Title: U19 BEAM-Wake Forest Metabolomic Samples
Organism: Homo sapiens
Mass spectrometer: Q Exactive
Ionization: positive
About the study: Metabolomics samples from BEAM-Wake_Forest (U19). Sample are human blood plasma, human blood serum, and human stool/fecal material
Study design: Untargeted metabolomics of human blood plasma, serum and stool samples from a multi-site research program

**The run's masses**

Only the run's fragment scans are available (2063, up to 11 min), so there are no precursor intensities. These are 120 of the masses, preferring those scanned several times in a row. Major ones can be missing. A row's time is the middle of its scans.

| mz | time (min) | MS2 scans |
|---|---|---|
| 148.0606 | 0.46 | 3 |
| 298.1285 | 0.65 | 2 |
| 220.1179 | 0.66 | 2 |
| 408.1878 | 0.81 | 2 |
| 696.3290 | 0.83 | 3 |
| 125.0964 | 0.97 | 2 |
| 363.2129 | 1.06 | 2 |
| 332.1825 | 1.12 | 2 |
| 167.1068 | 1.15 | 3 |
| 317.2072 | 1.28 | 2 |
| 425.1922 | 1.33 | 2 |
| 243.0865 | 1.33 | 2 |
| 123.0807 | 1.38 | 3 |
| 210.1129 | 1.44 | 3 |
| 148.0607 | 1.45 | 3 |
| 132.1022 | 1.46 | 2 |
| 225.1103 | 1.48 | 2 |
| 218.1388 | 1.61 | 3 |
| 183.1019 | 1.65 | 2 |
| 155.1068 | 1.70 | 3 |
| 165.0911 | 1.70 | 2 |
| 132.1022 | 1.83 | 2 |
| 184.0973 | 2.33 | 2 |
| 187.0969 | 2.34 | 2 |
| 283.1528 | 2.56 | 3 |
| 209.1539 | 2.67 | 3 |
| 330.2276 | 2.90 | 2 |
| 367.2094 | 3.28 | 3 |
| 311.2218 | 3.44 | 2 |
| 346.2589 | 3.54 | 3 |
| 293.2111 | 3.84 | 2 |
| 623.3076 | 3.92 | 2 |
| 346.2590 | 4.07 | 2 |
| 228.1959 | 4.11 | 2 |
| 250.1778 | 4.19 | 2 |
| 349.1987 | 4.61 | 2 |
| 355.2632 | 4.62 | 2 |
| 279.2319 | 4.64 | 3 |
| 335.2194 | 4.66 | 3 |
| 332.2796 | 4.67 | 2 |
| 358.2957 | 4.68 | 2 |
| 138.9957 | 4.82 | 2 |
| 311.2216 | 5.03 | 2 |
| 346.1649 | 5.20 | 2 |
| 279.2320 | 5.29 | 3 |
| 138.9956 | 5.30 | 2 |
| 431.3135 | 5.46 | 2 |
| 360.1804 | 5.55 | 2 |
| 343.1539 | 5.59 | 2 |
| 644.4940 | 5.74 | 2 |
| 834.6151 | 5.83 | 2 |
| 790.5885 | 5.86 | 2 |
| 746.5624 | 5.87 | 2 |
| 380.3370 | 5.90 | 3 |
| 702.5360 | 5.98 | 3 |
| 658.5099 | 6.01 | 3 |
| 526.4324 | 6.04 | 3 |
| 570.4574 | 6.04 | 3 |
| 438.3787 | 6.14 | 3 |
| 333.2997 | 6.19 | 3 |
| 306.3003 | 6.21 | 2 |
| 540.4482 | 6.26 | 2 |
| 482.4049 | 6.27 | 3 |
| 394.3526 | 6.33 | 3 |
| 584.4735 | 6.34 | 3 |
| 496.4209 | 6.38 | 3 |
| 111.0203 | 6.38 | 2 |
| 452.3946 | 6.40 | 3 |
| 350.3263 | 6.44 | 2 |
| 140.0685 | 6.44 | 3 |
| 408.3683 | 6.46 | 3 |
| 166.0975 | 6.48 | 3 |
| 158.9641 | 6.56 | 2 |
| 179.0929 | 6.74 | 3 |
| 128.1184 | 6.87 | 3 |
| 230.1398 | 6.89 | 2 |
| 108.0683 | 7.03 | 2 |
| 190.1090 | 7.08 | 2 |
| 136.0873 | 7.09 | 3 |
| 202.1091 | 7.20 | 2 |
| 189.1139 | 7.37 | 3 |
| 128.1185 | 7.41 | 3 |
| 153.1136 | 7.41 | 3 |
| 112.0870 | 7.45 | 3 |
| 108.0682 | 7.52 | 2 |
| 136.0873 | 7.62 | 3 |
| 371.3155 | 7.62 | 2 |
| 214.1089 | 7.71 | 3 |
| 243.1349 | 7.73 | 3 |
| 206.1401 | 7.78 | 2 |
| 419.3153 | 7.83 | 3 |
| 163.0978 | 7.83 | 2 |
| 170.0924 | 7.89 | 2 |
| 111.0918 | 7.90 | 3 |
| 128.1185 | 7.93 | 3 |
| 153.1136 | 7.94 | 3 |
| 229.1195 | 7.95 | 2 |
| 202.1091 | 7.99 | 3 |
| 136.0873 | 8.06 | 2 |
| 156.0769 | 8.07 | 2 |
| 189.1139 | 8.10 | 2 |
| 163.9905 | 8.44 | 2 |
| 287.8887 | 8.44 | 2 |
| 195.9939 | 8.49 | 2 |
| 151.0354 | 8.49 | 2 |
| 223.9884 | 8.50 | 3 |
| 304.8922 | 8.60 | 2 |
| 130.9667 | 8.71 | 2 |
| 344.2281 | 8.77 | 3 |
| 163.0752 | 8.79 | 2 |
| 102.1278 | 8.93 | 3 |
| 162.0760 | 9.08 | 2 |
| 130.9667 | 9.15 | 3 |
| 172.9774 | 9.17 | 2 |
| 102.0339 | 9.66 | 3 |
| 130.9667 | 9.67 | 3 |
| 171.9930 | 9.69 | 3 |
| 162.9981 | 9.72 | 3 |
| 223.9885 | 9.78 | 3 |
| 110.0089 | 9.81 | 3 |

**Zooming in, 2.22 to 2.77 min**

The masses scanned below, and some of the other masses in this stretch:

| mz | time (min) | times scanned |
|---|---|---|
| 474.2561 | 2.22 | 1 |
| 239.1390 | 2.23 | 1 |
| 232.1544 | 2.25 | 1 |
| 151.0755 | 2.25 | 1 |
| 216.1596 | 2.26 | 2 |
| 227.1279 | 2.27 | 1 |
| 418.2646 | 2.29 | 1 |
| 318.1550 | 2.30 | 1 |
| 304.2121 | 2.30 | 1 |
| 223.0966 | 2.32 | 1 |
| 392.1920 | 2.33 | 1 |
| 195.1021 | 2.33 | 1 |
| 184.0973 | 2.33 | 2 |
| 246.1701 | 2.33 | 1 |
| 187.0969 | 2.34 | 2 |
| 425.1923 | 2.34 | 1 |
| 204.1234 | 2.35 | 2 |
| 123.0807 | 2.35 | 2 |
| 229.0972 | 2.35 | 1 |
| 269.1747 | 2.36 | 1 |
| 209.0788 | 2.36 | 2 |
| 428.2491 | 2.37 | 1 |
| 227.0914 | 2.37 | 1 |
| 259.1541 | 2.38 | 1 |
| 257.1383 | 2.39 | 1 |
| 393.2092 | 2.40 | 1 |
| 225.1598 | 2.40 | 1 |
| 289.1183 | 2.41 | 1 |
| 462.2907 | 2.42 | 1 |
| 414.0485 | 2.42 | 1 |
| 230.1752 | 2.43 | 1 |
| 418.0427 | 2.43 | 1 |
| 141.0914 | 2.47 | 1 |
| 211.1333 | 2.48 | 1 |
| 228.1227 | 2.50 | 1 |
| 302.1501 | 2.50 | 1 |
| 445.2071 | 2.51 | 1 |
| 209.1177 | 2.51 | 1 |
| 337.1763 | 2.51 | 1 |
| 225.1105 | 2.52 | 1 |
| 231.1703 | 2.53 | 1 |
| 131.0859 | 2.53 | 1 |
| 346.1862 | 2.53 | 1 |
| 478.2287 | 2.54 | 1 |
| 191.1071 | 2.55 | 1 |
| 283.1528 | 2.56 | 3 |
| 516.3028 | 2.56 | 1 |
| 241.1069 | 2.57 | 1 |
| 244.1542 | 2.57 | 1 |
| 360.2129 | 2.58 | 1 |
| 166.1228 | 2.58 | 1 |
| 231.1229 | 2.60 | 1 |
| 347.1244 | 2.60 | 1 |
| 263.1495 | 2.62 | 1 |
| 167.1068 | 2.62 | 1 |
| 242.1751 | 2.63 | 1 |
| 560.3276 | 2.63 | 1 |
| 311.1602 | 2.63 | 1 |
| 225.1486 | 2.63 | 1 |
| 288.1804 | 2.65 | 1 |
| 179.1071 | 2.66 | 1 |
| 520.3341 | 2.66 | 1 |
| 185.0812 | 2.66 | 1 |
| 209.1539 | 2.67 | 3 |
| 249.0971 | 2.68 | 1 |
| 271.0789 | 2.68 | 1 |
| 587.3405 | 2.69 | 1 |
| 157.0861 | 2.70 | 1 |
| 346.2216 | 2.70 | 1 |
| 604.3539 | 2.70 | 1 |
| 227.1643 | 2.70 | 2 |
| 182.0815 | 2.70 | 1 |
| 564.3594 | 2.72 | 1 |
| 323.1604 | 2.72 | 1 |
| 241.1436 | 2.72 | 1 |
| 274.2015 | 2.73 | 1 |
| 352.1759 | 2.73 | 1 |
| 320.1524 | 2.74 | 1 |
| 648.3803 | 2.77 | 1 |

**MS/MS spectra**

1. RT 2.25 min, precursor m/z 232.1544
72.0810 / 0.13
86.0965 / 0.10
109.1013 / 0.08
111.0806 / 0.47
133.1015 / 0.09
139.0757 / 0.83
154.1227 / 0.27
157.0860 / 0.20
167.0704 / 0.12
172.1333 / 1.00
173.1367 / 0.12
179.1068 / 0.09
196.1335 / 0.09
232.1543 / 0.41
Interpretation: Ion formula C11H22NO4+; adduct and structure open. Estimated probability 1.00.
Peak assignments:
- m/z 232.1543 C11H22NO4+ (precursor)
- m/z 196.1335 C11H18NO2+ (2 H2O lost)
- m/z 179.1068 C11H15O2+ (2 H2O + NH3 lost)
- m/z 172.1333 C9H18NO2+ (C2H4O2 lost)
- m/z 157.0860 C8H13O3+ (C3H9NO lost)
- m/z 154.1227 C9H16NO+ (C2H6O3 lost)
- m/z 139.0757 C8H11O2+
- m/z 133.1015 C10H13+
- m/z 111.0806 C7H11O+
- m/z 109.1013 C8H13+

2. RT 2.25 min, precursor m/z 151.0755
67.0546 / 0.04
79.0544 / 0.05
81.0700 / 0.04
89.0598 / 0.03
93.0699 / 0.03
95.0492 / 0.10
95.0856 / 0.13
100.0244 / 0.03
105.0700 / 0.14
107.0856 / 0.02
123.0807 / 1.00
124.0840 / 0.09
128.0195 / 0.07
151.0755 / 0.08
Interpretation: Ion formula C9H11O2+; adduct and structure open. Estimated probability 1.00.
Peak assignments:
- m/z 151.0755 C9H11O2+ (precursor)
- m/z 123.0807 C8H11O+ (CO lost)
- m/z 105.0700 C8H9+ (CH2O2 lost)
- m/z 95.0856 C7H11+ (C2O2 lost)
- m/z 95.0492 C6H7O+ (C3H4O lost)
- m/z 79.0544 C6H7+ (C3H4O2 lost)
- m/z 67.0546 C5H7+ (C4H4O2 lost)

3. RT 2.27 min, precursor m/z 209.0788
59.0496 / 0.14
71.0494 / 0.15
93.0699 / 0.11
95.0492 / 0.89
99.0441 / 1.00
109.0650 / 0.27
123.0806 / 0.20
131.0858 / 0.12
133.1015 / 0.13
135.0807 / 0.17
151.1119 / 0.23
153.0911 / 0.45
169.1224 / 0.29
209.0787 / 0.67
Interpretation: By mass alone: 153.0911 C9H13O2+, 123.0806 C8H11O+, 109.0650 C7H9O+, 99.0441 C5H7O2+, 95.0492 C6H7O+, 93.0699 C7H9+, 71.0494 C4H7O+, 59.0496 C3H7O+.

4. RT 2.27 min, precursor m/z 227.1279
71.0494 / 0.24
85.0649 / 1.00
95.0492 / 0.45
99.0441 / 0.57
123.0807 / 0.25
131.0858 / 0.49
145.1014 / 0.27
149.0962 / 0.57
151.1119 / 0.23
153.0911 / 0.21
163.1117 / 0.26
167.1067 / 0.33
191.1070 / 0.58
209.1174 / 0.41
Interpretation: Ion formula C12H19O4+; adduct and structure open. Estimated probability 1.00.
Peak assignments:
- m/z 209.1174 C12H17O3+ (H2O lost)
- m/z 191.1070 C12H15O2+ (2 H2O lost)
- m/z 167.1067 C10H15O2+ (C2H4O2 lost)
- m/z 163.1117 C11H15O+ (CH2O2 + H2O lost)
- m/z 153.0911 C9H13O2+ (C3H6O2 lost)
- m/z 151.1119 C10H15O+ (C2H4O3 lost)
- m/z 149.0962 C10H13O+ (C2H6O3 lost)
- m/z 145.1014 C11H13+
- m/z 131.0858 C10H11+
- m/z 123.0807 C8H11O+
- m/z 99.0441 C5H7O2+
- m/z 95.0492 C6H7O+
- m/z 85.0649 C5H9O+
- m/z 71.0494 C4H7O+

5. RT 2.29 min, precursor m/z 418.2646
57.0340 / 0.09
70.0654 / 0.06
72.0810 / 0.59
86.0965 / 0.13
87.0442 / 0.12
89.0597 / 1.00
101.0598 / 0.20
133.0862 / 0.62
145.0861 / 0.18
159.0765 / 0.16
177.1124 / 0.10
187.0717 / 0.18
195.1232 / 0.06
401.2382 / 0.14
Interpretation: Ion formula C17H40NO10+; adduct and structure open. Estimated probability 0.99.
Peak assignments:
- m/z 401.2382 C17H37O10+ (NH3 lost)
- m/z 195.1232 C8H19O5+
- m/z 177.1124 C8H17O4+
- m/z 145.0861 C7H13O3+
- m/z 133.0862 C6H13O3+
- m/z 101.0598 C5H9O2+
- m/z 89.0597 C4H9O2+
- m/z 87.0442 C4H7O2+
- m/z 57.0340 C3H5O+

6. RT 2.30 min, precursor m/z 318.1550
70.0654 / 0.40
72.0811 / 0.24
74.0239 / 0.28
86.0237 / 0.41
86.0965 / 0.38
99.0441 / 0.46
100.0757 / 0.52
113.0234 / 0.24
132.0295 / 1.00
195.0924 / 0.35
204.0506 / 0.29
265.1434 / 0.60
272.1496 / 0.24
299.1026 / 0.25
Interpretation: Ion formula probably C14H24NO7+. Estimated probability 0.83.
Peak assignments:
- m/z 272.1496 C13H22NO5+ (CH2O2 lost)
- m/z 204.0506 C7H10NO6+
- m/z 132.0295 C4H6NO4+
- m/z 113.0234 C5H5O3+
- m/z 100.0757 C5H10NO+
- m/z 99.0441 C5H7O2+
- m/z 86.0965 C5H12N+
- m/z 86.0237 C3H4NO2+
- m/z 74.0239 C2H4NO2+
- m/z 72.0811 C4H10N+
- m/z 70.0654 C4H8N+

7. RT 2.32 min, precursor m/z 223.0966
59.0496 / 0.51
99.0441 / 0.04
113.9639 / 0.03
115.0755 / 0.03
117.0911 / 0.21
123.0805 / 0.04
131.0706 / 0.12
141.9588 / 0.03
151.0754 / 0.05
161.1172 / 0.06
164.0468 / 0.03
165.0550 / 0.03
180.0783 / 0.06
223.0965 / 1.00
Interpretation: Ion formula C12H15O4+; adduct and structure open. Estimated probability 1.00.
Peak assignments:
- m/z 223.0965 C12H15O4+ (precursor)
- m/z 180.0783 C10H12O3+•
- m/z 165.0550 C9H9O3+ (C3H6O lost)
- m/z 151.0754 C9H11O2+ (C3H4O2 lost)
- m/z 131.0706 C6H11O3+ (C6H4O lost)
- m/z 123.0805 C8H11O+
- m/z 115.0755 C6H11O2+
- m/z 99.0441 C5H7O2+
- m/z 59.0496 C3H7O+

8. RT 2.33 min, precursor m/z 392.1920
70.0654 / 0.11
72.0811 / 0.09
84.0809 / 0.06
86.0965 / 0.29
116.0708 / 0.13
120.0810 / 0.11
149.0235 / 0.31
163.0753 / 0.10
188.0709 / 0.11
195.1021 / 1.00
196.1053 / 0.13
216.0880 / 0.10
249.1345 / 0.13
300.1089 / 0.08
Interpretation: Ion formula C17H30NO9+; adduct and structure open. Estimated probability 0.99.
Peak assignments:
- m/z 249.1345 C11H21O6+
- m/z 195.1021 C11H15O3+
- m/z 188.0709 C11H10NO2+
- m/z 163.0753 C10H11O2+
- m/z 149.0235 C8H5O3+

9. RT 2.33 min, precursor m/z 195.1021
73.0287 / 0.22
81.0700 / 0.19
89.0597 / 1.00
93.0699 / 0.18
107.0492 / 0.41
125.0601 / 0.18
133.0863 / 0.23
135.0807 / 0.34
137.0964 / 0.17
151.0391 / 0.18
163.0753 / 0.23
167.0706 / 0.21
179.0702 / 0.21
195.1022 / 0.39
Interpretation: Likely formula C11H14O3 ([M+H]+, ion C11H15O3+). Estimated probability 1.00.
Peak assignments:
- m/z 195.1022 C11H15O3+ (precursor)
- m/z 179.0702 C10H11O3+ (CH4 lost)
- m/z 167.0706 C9H11O3+ (C2H4 lost)
- m/z 163.0753 C10H11O2+ (CH4O lost)
- m/z 151.0391 C8H7O3+ (C3H8 lost)
- m/z 137.0964 C9H13O+ (C2H2O2 lost)
- m/z 135.0807 C9H11O+ (C2H4O2 lost)
- m/z 125.0601 C7H9O2+ (C4H6O lost)
- m/z 107.0492 C7H7O+ (C4H8O2 lost)
- m/z 93.0699 C7H9+
- m/z 81.0700 C6H9+
- m/z 73.0287 C3H5O2+
Chance of each structure for C11H14O3 [M+H]+:
- Methoxyeugenol, C=CCc1cc(OC)c(O)c(OC)c1 14%
- something else 86%

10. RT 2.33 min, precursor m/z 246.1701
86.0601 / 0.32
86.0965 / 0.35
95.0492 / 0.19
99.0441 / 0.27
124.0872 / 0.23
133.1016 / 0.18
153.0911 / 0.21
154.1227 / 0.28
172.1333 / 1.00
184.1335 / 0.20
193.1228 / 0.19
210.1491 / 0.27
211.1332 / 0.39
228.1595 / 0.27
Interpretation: Ion formula C12H24NO4+; adduct and structure open. Estimated probability 0.99.
Peak assignments:
- m/z 228.1595 C12H22NO3+ (H2O lost)
- m/z 211.1332 C12H19O3+ (H2O + NH3 lost)
- m/z 210.1491 C12H20NO2+ (2 H2O lost)
- m/z 193.1228 C12H17O2+ (2 H2O + NH3 lost)
- m/z 184.1335 C10H18NO2+ (C2H6O2 lost)
- m/z 172.1333 C9H18NO2+ (C3H6O2 lost)
- m/z 154.1227 C9H16NO+ (C3H8O3 lost)
- m/z 153.0911 C9H13O2+
- m/z 133.1016 C10H13+
- m/z 99.0441 C5H7O2+
- m/z 95.0492 C6H7O+
- m/z 86.0965 C5H12N+
- m/z 86.0601 C4H8NO+

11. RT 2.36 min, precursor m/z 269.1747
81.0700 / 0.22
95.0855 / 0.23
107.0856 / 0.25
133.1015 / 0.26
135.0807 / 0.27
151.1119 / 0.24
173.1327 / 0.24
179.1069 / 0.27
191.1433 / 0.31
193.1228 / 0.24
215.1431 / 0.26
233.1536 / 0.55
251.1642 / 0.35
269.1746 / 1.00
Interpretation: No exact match. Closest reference: Dihydroartemisinin, CC1CCC2C(C)C(O)OC3OC4(C)CCC1C32OO4 ([M+H-H2O]+ 267.1591), shifted by +2.0157 (+H2). That gives C15H25O4+. The link is tentative.
Peak assignments:
- m/z 269.1746 C15H25O4+ (precursor)
- m/z 251.1642 C15H23O3+ (H2O lost)
- m/z 233.1536 C15H21O2+ (2 H2O lost)
- m/z 215.1431 C15H19O+ (3 H2O lost)
- m/z 193.1228 C12H17O2+ (C3H8O2 lost)
- m/z 191.1433 C13H19O+ (C2H6O3 lost)
- m/z 173.1327 C13H17+
- m/z 151.1119 C10H15O+
- m/z 135.0807 C9H11O+
- m/z 133.1015 C10H13+
- m/z 107.0856 C8H11+
- m/z 95.0855 C7H11+
- m/z 81.0700 C6H9+

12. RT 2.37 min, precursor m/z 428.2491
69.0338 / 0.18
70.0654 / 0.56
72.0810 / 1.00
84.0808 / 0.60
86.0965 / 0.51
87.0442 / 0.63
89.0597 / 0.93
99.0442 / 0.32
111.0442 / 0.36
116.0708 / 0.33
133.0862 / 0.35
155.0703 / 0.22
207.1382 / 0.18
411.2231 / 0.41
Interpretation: Ion formula C18H38NO10+; adduct and structure open. Estimated probability 0.94.
Peak assignments:
- m/z 411.2231 C18H35O10+ (NH3 lost)
- m/z 207.1382 C13H19O2+
- m/z 155.0703 C8H11O3+
- m/z 133.0862 C6H13O3+
- m/z 111.0442 C6H7O2+
- m/z 99.0442 C5H7O2+
- m/z 89.0597 C4H9O2+
- m/z 87.0442 C4H7O2+
- m/z 69.0338 C4H5O+

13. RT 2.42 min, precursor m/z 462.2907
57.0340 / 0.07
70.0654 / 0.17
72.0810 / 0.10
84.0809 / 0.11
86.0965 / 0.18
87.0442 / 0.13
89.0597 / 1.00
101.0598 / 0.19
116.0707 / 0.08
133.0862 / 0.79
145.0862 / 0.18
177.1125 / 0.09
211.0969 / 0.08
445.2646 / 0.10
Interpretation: Likely formula C19H40O11 ([M+NH4]+, ion C19H44NO11+). Estimated probability 0.93.
Peak assignments:
- m/z 445.2646 C19H41O11+ (NH3 lost)
- m/z 211.0969 C11H15O4+
- m/z 177.1125 C8H17O4+
- m/z 145.0862 C7H13O3+
- m/z 133.0862 C6H13O3+
- m/z 101.0598 C5H9O2+
- m/z 89.0597 C4H9O2+
- m/z 87.0442 C4H7O2+
- m/z 57.0340 C3H5O+
Chance of each structure for C19H40O11 [M+NH4]+:
- OCCOCCOCCOCCOCC(O)COCCOCCOCCOCCO (in silico) 6%
- OCCOCCOCCOCCOCCOCC(O)COCCOCCOCCO (in silico) 5%
- something else 89%

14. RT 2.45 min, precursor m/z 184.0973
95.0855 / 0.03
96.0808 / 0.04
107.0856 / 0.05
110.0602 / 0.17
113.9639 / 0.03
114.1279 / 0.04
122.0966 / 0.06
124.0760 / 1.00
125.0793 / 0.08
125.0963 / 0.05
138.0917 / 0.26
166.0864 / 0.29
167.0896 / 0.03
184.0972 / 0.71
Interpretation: Likely formula C9H13NO3 ([M+H]+, ion C9H14NO3+). Estimated probability 0.90.
Peak assignments:
- m/z 184.0972 C9H14NO3+ (precursor)
- m/z 166.0864 C9H12NO2+ (H2O lost)
- m/z 138.0917 C8H12NO+ (CH2O2 lost)
- m/z 125.0963 C8H13O+ (CHNO2 lost)
- m/z 124.0760 C7H10NO+ (C2H4O2 lost)
- m/z 122.0966 C8H12N+ (CH2O3 lost)
- m/z 110.0602 C6H8NO+ (C3H6O2 lost)
- m/z 107.0856 C8H11+ (CH3NO3 lost)
- m/z 96.0808 C6H10N+ (C3H4O3 lost)
Chance of each structure for C9H13NO3 [M+H]+:
- CC1(C)OC(=O)C2C(=O)NCCC21 7%
- O=C(O)CC12CCCN1C(=O)CC2 (in silico) 4%
- something else 89%

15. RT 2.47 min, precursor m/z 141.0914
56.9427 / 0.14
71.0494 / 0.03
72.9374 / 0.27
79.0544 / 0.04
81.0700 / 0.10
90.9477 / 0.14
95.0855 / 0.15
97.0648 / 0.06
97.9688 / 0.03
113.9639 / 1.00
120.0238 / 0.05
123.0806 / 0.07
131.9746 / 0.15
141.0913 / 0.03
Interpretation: Ion formula C8H13O2+; adduct and structure open. This scan alone may not settle the call. Much of the strong signal is not assigned to this ion.

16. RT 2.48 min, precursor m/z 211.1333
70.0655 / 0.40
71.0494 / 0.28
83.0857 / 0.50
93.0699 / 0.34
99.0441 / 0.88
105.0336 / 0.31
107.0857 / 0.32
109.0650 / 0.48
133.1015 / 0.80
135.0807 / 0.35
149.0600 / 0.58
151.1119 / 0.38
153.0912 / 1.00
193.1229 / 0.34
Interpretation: Losses from the precursor: H2O to 193.1229, C2H4O2 to 151.1119. By mass alone: 153.0912 C9H13O2+, 151.1119 C10H15O+, 135.0807 C9H11O+, 133.1015 C10H13+, 109.0650 C7H9O+, 107.0857 C8H11+, 99.0441 C5H7O2+, 93.0699 C7H9+, 83.0857 C6H11+, 71.0494 C4H7O+.

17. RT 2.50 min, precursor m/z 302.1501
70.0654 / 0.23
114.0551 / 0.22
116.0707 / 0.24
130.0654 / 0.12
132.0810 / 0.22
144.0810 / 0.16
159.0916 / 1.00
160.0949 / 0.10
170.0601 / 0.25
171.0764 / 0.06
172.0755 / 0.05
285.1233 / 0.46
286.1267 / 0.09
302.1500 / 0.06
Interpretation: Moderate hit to trp-pro, NC(Cc1c[nH]c2ccccc12)C(=O)N1CCCC1C(=O)O; C16H19N3O3 as [M+H]+. The formula is firmer than the structure.
Peak assignments:
- m/z 302.1500 C16H20N3O3+ (precursor)
- m/z 285.1233 C16H17N2O3+ (NH3 lost)
- m/z 170.0601 C11H8NO+
- m/z 159.0916 C10H11N2+
- m/z 144.0810 C10H10N+
- m/z 132.0810 C9H10N+

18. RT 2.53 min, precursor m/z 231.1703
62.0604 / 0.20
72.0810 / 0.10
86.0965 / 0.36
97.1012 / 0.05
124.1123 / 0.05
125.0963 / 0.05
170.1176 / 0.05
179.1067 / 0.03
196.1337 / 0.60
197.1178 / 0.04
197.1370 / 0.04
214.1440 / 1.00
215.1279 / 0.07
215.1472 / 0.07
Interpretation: Likely formula C11H22N2O3 ([M+H]+, ion C11H23N2O3+). Estimated probability 0.71.
Peak assignments:
- m/z 214.1440 C11H20NO3+ (NH3 lost)
- m/z 196.1337 C11H18NO2+ (H2O + NH3 lost)
- m/z 170.1176 C9H16NO2+ (C2H7NO lost)
- m/z 125.0963 C8H13O+
- m/z 124.1123 C8H14N+
- m/z 97.1012 C7H13+
- m/z 86.0965 C5H12N+
- m/z 72.0810 C4H10N+
- m/z 62.0604 C2H8NO+
Chance of each structure for C11H22N2O3 [M+H]+:
- N'-(2-hydroxyethyl)nonanediamide, NC(=O)CCCCCCCC(=O)NCCO 44%
- something else 56%

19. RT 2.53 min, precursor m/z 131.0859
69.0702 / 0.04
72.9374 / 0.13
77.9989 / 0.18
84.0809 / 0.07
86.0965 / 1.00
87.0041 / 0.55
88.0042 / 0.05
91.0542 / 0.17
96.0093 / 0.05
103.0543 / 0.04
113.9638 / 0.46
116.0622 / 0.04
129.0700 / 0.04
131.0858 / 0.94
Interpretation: By mass alone: 91.0542 C7H7+.

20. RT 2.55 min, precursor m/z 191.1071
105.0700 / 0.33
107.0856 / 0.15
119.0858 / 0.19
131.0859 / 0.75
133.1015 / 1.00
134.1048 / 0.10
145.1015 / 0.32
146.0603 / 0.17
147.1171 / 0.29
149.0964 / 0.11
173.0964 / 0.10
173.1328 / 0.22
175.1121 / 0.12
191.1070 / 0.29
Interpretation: Ion formula C12H15O2+; adduct and structure open. Estimated probability 1.00.
Peak assignments:
- m/z 191.1070 C12H15O2+ (precursor)
- m/z 173.0964 C12H13O+ (H2O lost)
- m/z 149.0964 C10H13O+ (C2H2O lost)
- m/z 147.1171 C11H15+ (CO2 lost)
- m/z 145.1015 C11H13+ (CH2O2 lost)
- m/z 133.1015 C10H13+ (C2H2O2 lost)
- m/z 131.0859 C10H11+ (C2H4O2 lost)
- m/z 119.0858 C9H11+ (C3H4O2 lost)
- m/z 107.0856 C8H11+ (C4H4O2 lost)
- m/z 105.0700 C8H9+ (C4H6O2 lost)

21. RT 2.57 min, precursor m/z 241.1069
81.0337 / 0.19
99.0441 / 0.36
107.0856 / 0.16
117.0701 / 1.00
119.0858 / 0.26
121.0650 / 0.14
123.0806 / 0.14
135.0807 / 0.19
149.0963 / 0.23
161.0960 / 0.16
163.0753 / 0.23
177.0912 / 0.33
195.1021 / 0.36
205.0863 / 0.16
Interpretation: Likely formula C12H16O5 ([M+H]+, ion C12H17O5+). Estimated probability 0.90.
Peak assignments:
- m/z 205.0863 C12H13O3+ (2 H2O lost)
- m/z 195.1021 C11H15O3+ (CH2O2 lost)
- m/z 177.0912 C11H13O2+ (CH2O2 + H2O lost)
- m/z 163.0753 C10H11O2+ (C2H6O3 lost)
- m/z 161.0960 C11H13O+ (CH4O4 lost)
- m/z 149.0963 C10H13O+ (C2H4O4 lost)
- m/z 135.0807 C9H11O+
- m/z 123.0806 C8H11O+
- m/z 121.0650 C8H9O+
- m/z 119.0858 C9H11+
- m/z 117.0701 C9H9+
- m/z 107.0856 C8H11+
- m/z 99.0441 C5H7O2+
- m/z 81.0337 C5H5O+

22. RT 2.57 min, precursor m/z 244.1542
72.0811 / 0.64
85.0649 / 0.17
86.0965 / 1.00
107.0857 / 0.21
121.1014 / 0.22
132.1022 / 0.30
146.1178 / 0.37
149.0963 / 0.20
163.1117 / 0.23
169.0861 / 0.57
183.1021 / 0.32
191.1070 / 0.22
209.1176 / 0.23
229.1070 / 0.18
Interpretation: Ion formula C12H22NO4+; adduct and structure open. Estimated probability 0.98.
Peak assignments:
- m/z 209.1176 C12H17O3+ (H2O + NH3 lost)
- m/z 191.1070 C12H15O2+ (2 H2O + NH3 lost)
- m/z 183.1021 C10H15O3+ (C2H7NO lost)
- m/z 169.0861 C9H13O3+ (C3H9NO lost)
- m/z 163.1117 C11H15O+
- m/z 149.0963 C10H13O+
- m/z 121.1014 C9H13+
- m/z 107.0857 C8H11+
- m/z 85.0649 C5H9O+

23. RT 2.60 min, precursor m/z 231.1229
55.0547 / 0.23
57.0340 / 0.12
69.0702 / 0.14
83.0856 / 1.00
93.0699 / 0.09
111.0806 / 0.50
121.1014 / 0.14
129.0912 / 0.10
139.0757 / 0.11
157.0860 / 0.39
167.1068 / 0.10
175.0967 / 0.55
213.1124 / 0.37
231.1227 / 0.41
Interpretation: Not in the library, but it fragments like Suberyl glycine (O=C(O)CCCCCCC(=O)NCC(=O)O) offset by -0.9952 = +CH -N. Likely C11H18O5, observed as [M+H]+. Treat the relationship as a lead only.
Peak assignments:
- m/z 231.1227 C11H19O5+ (precursor)
- m/z 213.1124 C11H17O4+ (H2O lost)
- m/z 175.0967 C8H15O4+ (C3H4O lost)
- m/z 167.1068 C10H15O2+ (CH2O2 + H2O lost)
- m/z 157.0860 C8H13O3+ (C3H6O2 lost)
- m/z 139.0757 C8H11O2+ (C3H8O3 lost)
- m/z 129.0912 C7H13O2+
- m/z 111.0806 C7H11O+
- m/z 93.0699 C7H9+
- m/z 83.0856 C6H11+
- m/z 69.0702 C5H9+
- m/z 55.0547 C4H7+

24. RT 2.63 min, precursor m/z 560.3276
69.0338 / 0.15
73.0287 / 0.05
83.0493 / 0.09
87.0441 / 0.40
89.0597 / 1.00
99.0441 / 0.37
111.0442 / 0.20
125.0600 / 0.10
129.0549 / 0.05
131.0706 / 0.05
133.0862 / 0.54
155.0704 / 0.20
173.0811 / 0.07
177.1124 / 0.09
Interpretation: Likely formula C24H46O13 ([M+NH4]+, ion C24H50NO13+). Estimated probability 0.98.
Peak assignments:
- m/z 177.1124 C8H17O4+
- m/z 173.0811 C8H13O4+
- m/z 155.0704 C8H11O3+
- m/z 133.0862 C6H13O3+
- m/z 131.0706 C6H11O3+
- m/z 129.0549 C6H9O3+
- m/z 125.0600 C7H9O2+
- m/z 111.0442 C6H7O2+
- m/z 99.0441 C5H7O2+
- m/z 89.0597 C4H9O2+
- m/z 87.0441 C4H7O2+
- m/z 83.0493 C5H7O+
- m/z 73.0287 C3H5O2+
- m/z 69.0338 C4H5O+

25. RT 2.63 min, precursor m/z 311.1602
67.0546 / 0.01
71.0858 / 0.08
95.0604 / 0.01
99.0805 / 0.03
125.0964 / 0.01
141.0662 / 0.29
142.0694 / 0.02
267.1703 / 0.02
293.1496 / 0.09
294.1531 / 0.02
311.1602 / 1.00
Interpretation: Level 4: C15H22N2O5 | [M+H]+.
Peak assignments:
- m/z 311.1602 C15H23N2O5+ (precursor)
- m/z 293.1496 C15H21N2O4+ (H2O lost)
- m/z 267.1703 C14H23N2O3+ (CO2 lost)
- m/z 141.0662 C6H9N2O2+
- m/z 99.0805 C6H11O+
- m/z 71.0858 C5H11+

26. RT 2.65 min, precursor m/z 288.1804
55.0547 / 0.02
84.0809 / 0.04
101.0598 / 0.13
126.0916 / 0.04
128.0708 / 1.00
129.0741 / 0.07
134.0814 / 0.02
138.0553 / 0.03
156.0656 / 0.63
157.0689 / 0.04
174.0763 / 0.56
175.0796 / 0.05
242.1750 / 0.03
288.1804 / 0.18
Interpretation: Likely formula C14H25NO5 ([M+H]+, ion C14H26NO5+). Estimated probability 0.90. Class: Carboxylic acids and derivatives.
Peak assignments:
- m/z 288.1804 C14H26NO5+ (precursor)
- m/z 174.0763 C7H12NO4+
- m/z 156.0656 C7H10NO3+
- m/z 128.0708 C6H10NO2+
- m/z 101.0598 C5H9O2+

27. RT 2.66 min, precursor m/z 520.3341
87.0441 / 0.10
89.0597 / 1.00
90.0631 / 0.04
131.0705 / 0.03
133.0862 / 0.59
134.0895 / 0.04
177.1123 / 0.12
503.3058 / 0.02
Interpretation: [M+NH4]+ of undecaethylene glycol (C22H46O12); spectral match. OCCOCCOCCOCCOCCOCCOCCOCCOCCOCCOCCO Stereochemistry is not determined. (Organic oxygen compounds / Organooxygen compounds).
Peak assignments:
- m/z 503.3058 C22H47O12+ (NH3 lost)
- m/z 177.1123 C8H17O4+
- m/z 133.0862 C6H13O3+
- m/z 131.0705 C6H11O3+
- m/z 89.0597 C4H9O2+
- m/z 87.0441 C4H7O2+

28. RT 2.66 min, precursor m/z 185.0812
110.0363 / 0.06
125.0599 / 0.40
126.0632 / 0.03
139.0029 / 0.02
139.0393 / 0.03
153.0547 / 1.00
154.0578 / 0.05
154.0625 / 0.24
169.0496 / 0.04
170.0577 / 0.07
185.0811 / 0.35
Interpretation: Likely formula C9H12O4 ([M+H]+, ion C9H13O4+). Estimated probability 0.97.
Peak assignments:
- m/z 185.0811 C9H13O4+ (precursor)
- m/z 169.0496 C8H9O4+ (CH4 lost)
- m/z 154.0625 C8H10O3+•
- m/z 153.0547 C8H9O3+ (CH4O lost)
- m/z 125.0599 C7H9O2+ (C2H4O2 lost)
Chance of each structure for C9H12O4 [M+H]+:
- 3,4,5-Trimethoxyphenol, COc1cc(O)cc(OC)c1OC 28%
- 2,4,5-trimethoxyphenol, COc1cc(OC)c(OC)cc1O 14%
- 2,4,6-Trimethoxyphenol, COc1cc(OC)c(O)c(OC)c1 3%
- something else 55%

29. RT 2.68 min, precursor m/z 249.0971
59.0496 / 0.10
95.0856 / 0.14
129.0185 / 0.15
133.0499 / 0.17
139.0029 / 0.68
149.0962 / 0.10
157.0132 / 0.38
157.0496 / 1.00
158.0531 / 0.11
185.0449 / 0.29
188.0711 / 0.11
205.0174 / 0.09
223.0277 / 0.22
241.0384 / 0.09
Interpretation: Likely formula C10H16O7 ([M+H]+, ion C10H17O7+). Estimated probability 0.95.
Peak assignments:
- m/z 185.0449 C8H9O5+
- m/z 157.0496 C7H9O4+ (C3H8O3 lost)
- m/z 133.0499 C5H9O4+
- m/z 129.0185 C5H5O4+
- m/z 95.0856 C7H11+
- m/z 59.0496 C3H7O+
Chance of each structure for C10H16O7 [M+H]+:
- CCOC(=O)CC(O)(CC(=O)OCC)C(=O)O 7%
- 5-ethoxy-3-ethoxycarbonyl-3-hydroxy-5-oxopentanoic acid, CCOC(=O)CC(O)(CC(=O)O)C(=O)OCC 7%
- something else 86%

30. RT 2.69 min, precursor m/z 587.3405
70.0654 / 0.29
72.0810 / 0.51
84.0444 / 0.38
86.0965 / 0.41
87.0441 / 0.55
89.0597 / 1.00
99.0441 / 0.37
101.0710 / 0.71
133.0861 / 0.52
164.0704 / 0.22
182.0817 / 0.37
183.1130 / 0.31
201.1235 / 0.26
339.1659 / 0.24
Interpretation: Ion formula probably C26H47N6O9+. Estimated probability 0.53.
Peak assignments:
- m/z 201.1235 C9H17N2O3+
- m/z 183.1130 C9H15N2O2+
- m/z 182.0817 C9H12NO3+
- m/z 164.0704 C9H10NO2+
- m/z 133.0861 C6H13O3+
- m/z 101.0710 C4H9N2O+
- m/z 99.0441 C5H7O2+
- m/z 89.0597 C4H9O2+
- m/z 87.0441 C4H7O2+
- m/z 86.0965 C5H12N+
- m/z 84.0444 C4H6NO+
- m/z 72.0810 C4H10N+
- m/z 70.0654 C4H8N+

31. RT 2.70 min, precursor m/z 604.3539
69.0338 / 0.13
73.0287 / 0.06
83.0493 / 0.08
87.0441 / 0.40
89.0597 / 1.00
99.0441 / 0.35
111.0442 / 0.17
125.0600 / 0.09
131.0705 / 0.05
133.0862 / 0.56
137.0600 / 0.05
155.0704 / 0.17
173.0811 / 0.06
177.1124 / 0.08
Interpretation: Likely formula C26H50O14 ([M+NH4]+, ion C26H54NO14+). Estimated probability 0.96.
Peak assignments:
- m/z 177.1124 C8H17O4+
- m/z 173.0811 C8H13O4+
- m/z 155.0704 C8H11O3+
- m/z 137.0600 C8H9O2+
- m/z 133.0862 C6H13O3+
- m/z 131.0705 C6H11O3+
- m/z 125.0600 C7H9O2+
- m/z 111.0442 C6H7O2+
- m/z 99.0441 C5H7O2+
- m/z 89.0597 C4H9O2+
- m/z 87.0441 C4H7O2+
- m/z 83.0493 C5H7O+
- m/z 73.0287 C3H5O2+
- m/z 69.0338 C4H5O+

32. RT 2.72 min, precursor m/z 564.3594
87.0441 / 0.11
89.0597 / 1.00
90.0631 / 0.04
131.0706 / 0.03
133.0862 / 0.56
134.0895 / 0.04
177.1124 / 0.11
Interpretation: dodecaethylene glycol, C24H50O13, [M+NH4]+, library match (level 2). SMILES OCCOCCOCCOCCOCCOCCOCCOCCOCCOCCOCCOCCO. Compound class: Organooxygen compounds.
Peak assignments:
- m/z 177.1124 C8H17O4+
- m/z 133.0862 C6H13O3+
- m/z 131.0706 C6H11O3+
- m/z 89.0597 C4H9O2+
- m/z 87.0441 C4H7O2+

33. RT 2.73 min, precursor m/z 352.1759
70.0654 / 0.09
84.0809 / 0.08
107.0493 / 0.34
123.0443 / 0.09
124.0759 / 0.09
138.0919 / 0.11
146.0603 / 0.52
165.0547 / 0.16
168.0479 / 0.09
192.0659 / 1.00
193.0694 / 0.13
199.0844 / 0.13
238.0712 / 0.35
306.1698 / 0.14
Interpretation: Likely formula C18H25NO6 ([M+H]+, ion C18H26NO6+). Estimated probability 0.92.
Peak assignments:
- m/z 306.1698 C17H24NO4+ (CH2O2 lost)
- m/z 238.0712 C11H12NO5+
- m/z 199.0844 C9H13NO4+•
- m/z 192.0659 C10H10NO3+
- m/z 165.0547 C9H9O3+
- m/z 146.0603 C9H8NO+
- m/z 138.0919 C8H12NO+
- m/z 124.0759 C7H10NO+
- m/z 123.0443 C7H7O2+
- m/z 107.0493 C7H7O+
- m/z 84.0809 C5H10N+
- m/z 70.0654 C4H8N+

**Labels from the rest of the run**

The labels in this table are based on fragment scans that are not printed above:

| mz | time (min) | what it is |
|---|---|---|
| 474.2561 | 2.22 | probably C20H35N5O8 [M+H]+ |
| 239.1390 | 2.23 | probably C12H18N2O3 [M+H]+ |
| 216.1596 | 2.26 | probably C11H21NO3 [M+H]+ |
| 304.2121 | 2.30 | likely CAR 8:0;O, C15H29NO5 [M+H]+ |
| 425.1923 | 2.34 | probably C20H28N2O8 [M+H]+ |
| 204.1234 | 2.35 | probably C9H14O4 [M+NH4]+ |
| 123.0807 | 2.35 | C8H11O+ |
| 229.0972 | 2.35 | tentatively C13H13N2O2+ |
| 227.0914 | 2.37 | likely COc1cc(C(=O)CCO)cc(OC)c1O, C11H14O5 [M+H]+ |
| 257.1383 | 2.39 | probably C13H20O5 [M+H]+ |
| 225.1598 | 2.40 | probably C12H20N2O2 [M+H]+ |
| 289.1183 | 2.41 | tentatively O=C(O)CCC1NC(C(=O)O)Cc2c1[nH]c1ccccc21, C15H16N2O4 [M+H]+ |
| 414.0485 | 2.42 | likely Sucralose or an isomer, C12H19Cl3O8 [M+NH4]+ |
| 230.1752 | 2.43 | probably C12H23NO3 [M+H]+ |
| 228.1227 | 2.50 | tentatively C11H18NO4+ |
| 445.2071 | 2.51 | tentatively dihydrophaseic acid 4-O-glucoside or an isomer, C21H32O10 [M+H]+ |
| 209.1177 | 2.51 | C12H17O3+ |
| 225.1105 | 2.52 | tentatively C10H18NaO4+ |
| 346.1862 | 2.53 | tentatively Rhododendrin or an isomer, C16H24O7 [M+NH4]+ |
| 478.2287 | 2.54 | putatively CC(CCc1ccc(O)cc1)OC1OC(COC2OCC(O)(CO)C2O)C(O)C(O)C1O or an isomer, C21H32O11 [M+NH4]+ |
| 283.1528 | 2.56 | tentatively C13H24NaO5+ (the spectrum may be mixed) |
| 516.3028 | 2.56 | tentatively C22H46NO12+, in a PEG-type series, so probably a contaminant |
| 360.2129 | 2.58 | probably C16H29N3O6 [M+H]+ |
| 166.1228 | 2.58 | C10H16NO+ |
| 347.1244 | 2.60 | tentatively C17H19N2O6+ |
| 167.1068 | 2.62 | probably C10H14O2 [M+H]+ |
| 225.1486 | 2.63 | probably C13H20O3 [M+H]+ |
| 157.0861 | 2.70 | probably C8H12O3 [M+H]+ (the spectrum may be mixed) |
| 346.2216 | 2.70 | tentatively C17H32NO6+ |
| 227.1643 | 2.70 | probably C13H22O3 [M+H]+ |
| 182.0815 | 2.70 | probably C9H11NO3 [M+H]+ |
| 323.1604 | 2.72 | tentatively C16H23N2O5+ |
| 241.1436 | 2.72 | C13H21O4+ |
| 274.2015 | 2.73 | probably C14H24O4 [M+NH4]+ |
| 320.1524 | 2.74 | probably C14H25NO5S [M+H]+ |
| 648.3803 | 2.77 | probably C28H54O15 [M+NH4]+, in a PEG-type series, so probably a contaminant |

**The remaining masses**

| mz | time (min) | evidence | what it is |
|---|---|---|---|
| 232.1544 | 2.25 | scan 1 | C11H22NO4+ |
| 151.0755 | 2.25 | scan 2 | C9H11O2+ |
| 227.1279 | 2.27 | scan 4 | C12H19O4+ |
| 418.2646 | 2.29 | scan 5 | C17H40NO10+ |
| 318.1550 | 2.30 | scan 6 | tentatively C14H24NO7+ |
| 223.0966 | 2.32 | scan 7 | C12H15O4+ |
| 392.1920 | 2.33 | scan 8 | C17H30NO9+ |
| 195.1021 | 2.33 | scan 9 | probably C11H14O3 [M+H]+ |
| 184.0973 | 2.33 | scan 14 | probably C9H13NO3 [M+H]+ |
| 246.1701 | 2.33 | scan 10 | C12H24NO4+ |
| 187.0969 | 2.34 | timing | probably [M+H]+ of the molecule that gives 204.1234 (C9H14O4) |
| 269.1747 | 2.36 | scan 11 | C15H25O4+ |
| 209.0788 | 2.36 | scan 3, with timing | probably [M+Na]+ of the molecule that gives 204.1234 (C9H14O4) |
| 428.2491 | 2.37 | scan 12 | C18H38NO10+, in a PEG-type series, so probably a contaminant |
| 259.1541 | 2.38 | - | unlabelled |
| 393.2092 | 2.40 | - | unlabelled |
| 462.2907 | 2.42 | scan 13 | probably C19H40O11 [M+NH4]+ |
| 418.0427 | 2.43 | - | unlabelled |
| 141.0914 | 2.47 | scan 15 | probably C8H13O2+ (the spectrum may be mixed) |
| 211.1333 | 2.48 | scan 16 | unlabelled |
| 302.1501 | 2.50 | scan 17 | tentatively trp-pro or an isomer, C16H19N3O3 [M+H]+ |
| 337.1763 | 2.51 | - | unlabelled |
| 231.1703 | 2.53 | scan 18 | probably C11H22N2O3 [M+H]+ |
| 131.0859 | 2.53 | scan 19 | unlabelled |
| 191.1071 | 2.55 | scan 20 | C12H15O2+ |
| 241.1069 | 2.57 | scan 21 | probably C12H16O5 [M+H]+ |
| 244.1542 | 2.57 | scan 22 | C12H22NO4+ |
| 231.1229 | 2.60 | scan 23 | probably C11H18O5 [M+H]+ |
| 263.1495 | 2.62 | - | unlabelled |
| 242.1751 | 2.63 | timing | probably [M+NH4]+ of the molecule that gives 225.1486 (C13H20O3) |
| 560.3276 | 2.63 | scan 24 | probably C24H46O13 [M+NH4]+, in a PEG-type series, so probably a contaminant |
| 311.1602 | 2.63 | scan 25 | probably C15H22N2O5 [M+H]+ |
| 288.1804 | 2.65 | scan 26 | probably C14H25NO5 [M+H]+ |
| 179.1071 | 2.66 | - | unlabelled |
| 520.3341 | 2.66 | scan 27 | putatively undecaethylene glycol, C22H46O12 [M+NH4]+, usually a lab contaminant |
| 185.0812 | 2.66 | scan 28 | probably C9H12O4 [M+H]+ |
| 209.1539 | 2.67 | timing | probably [M+H-H2O]+ of the molecule that gives 227.1643 (C13H22O3) |
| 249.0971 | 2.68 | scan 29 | probably C10H16O7 [M+H]+ |
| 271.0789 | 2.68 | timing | probably [M+Na]+ of the molecule that gives 249.0971 (C10H16O7) |
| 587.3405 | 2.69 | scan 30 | tentatively C26H47N6O9+ |
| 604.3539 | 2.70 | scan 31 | probably C26H50O14 [M+NH4]+, in a PEG-type series, so probably a contaminant |
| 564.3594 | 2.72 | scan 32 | putatively dodecaethylene glycol, C24H50O13 [M+NH4]+, usually a lab contaminant |
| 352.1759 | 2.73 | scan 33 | probably C18H25NO6 [M+H]+ |

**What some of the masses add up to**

- At 2.35 min, 3 masses probably come from one molecule, C9H14O4: 204.1234 [M+NH4]+, 187.0969 [M+H]+ and 209.0788 [M+Na]+.
- At 2.63 min, 2 masses probably come from one molecule, C13H20O3: 225.1486 [M+H]+ and 242.1751 [M+NH4]+.
- At 2.68 min, 2 masses probably come from one molecule, C10H16O7: 249.0971 [M+H]+ and 271.0789 [M+Na]+.
- At 2.70 min, 2 masses probably come from one molecule, C13H22O3: 227.1643 [M+H]+ and 209.1539 [M+H-H2O]+.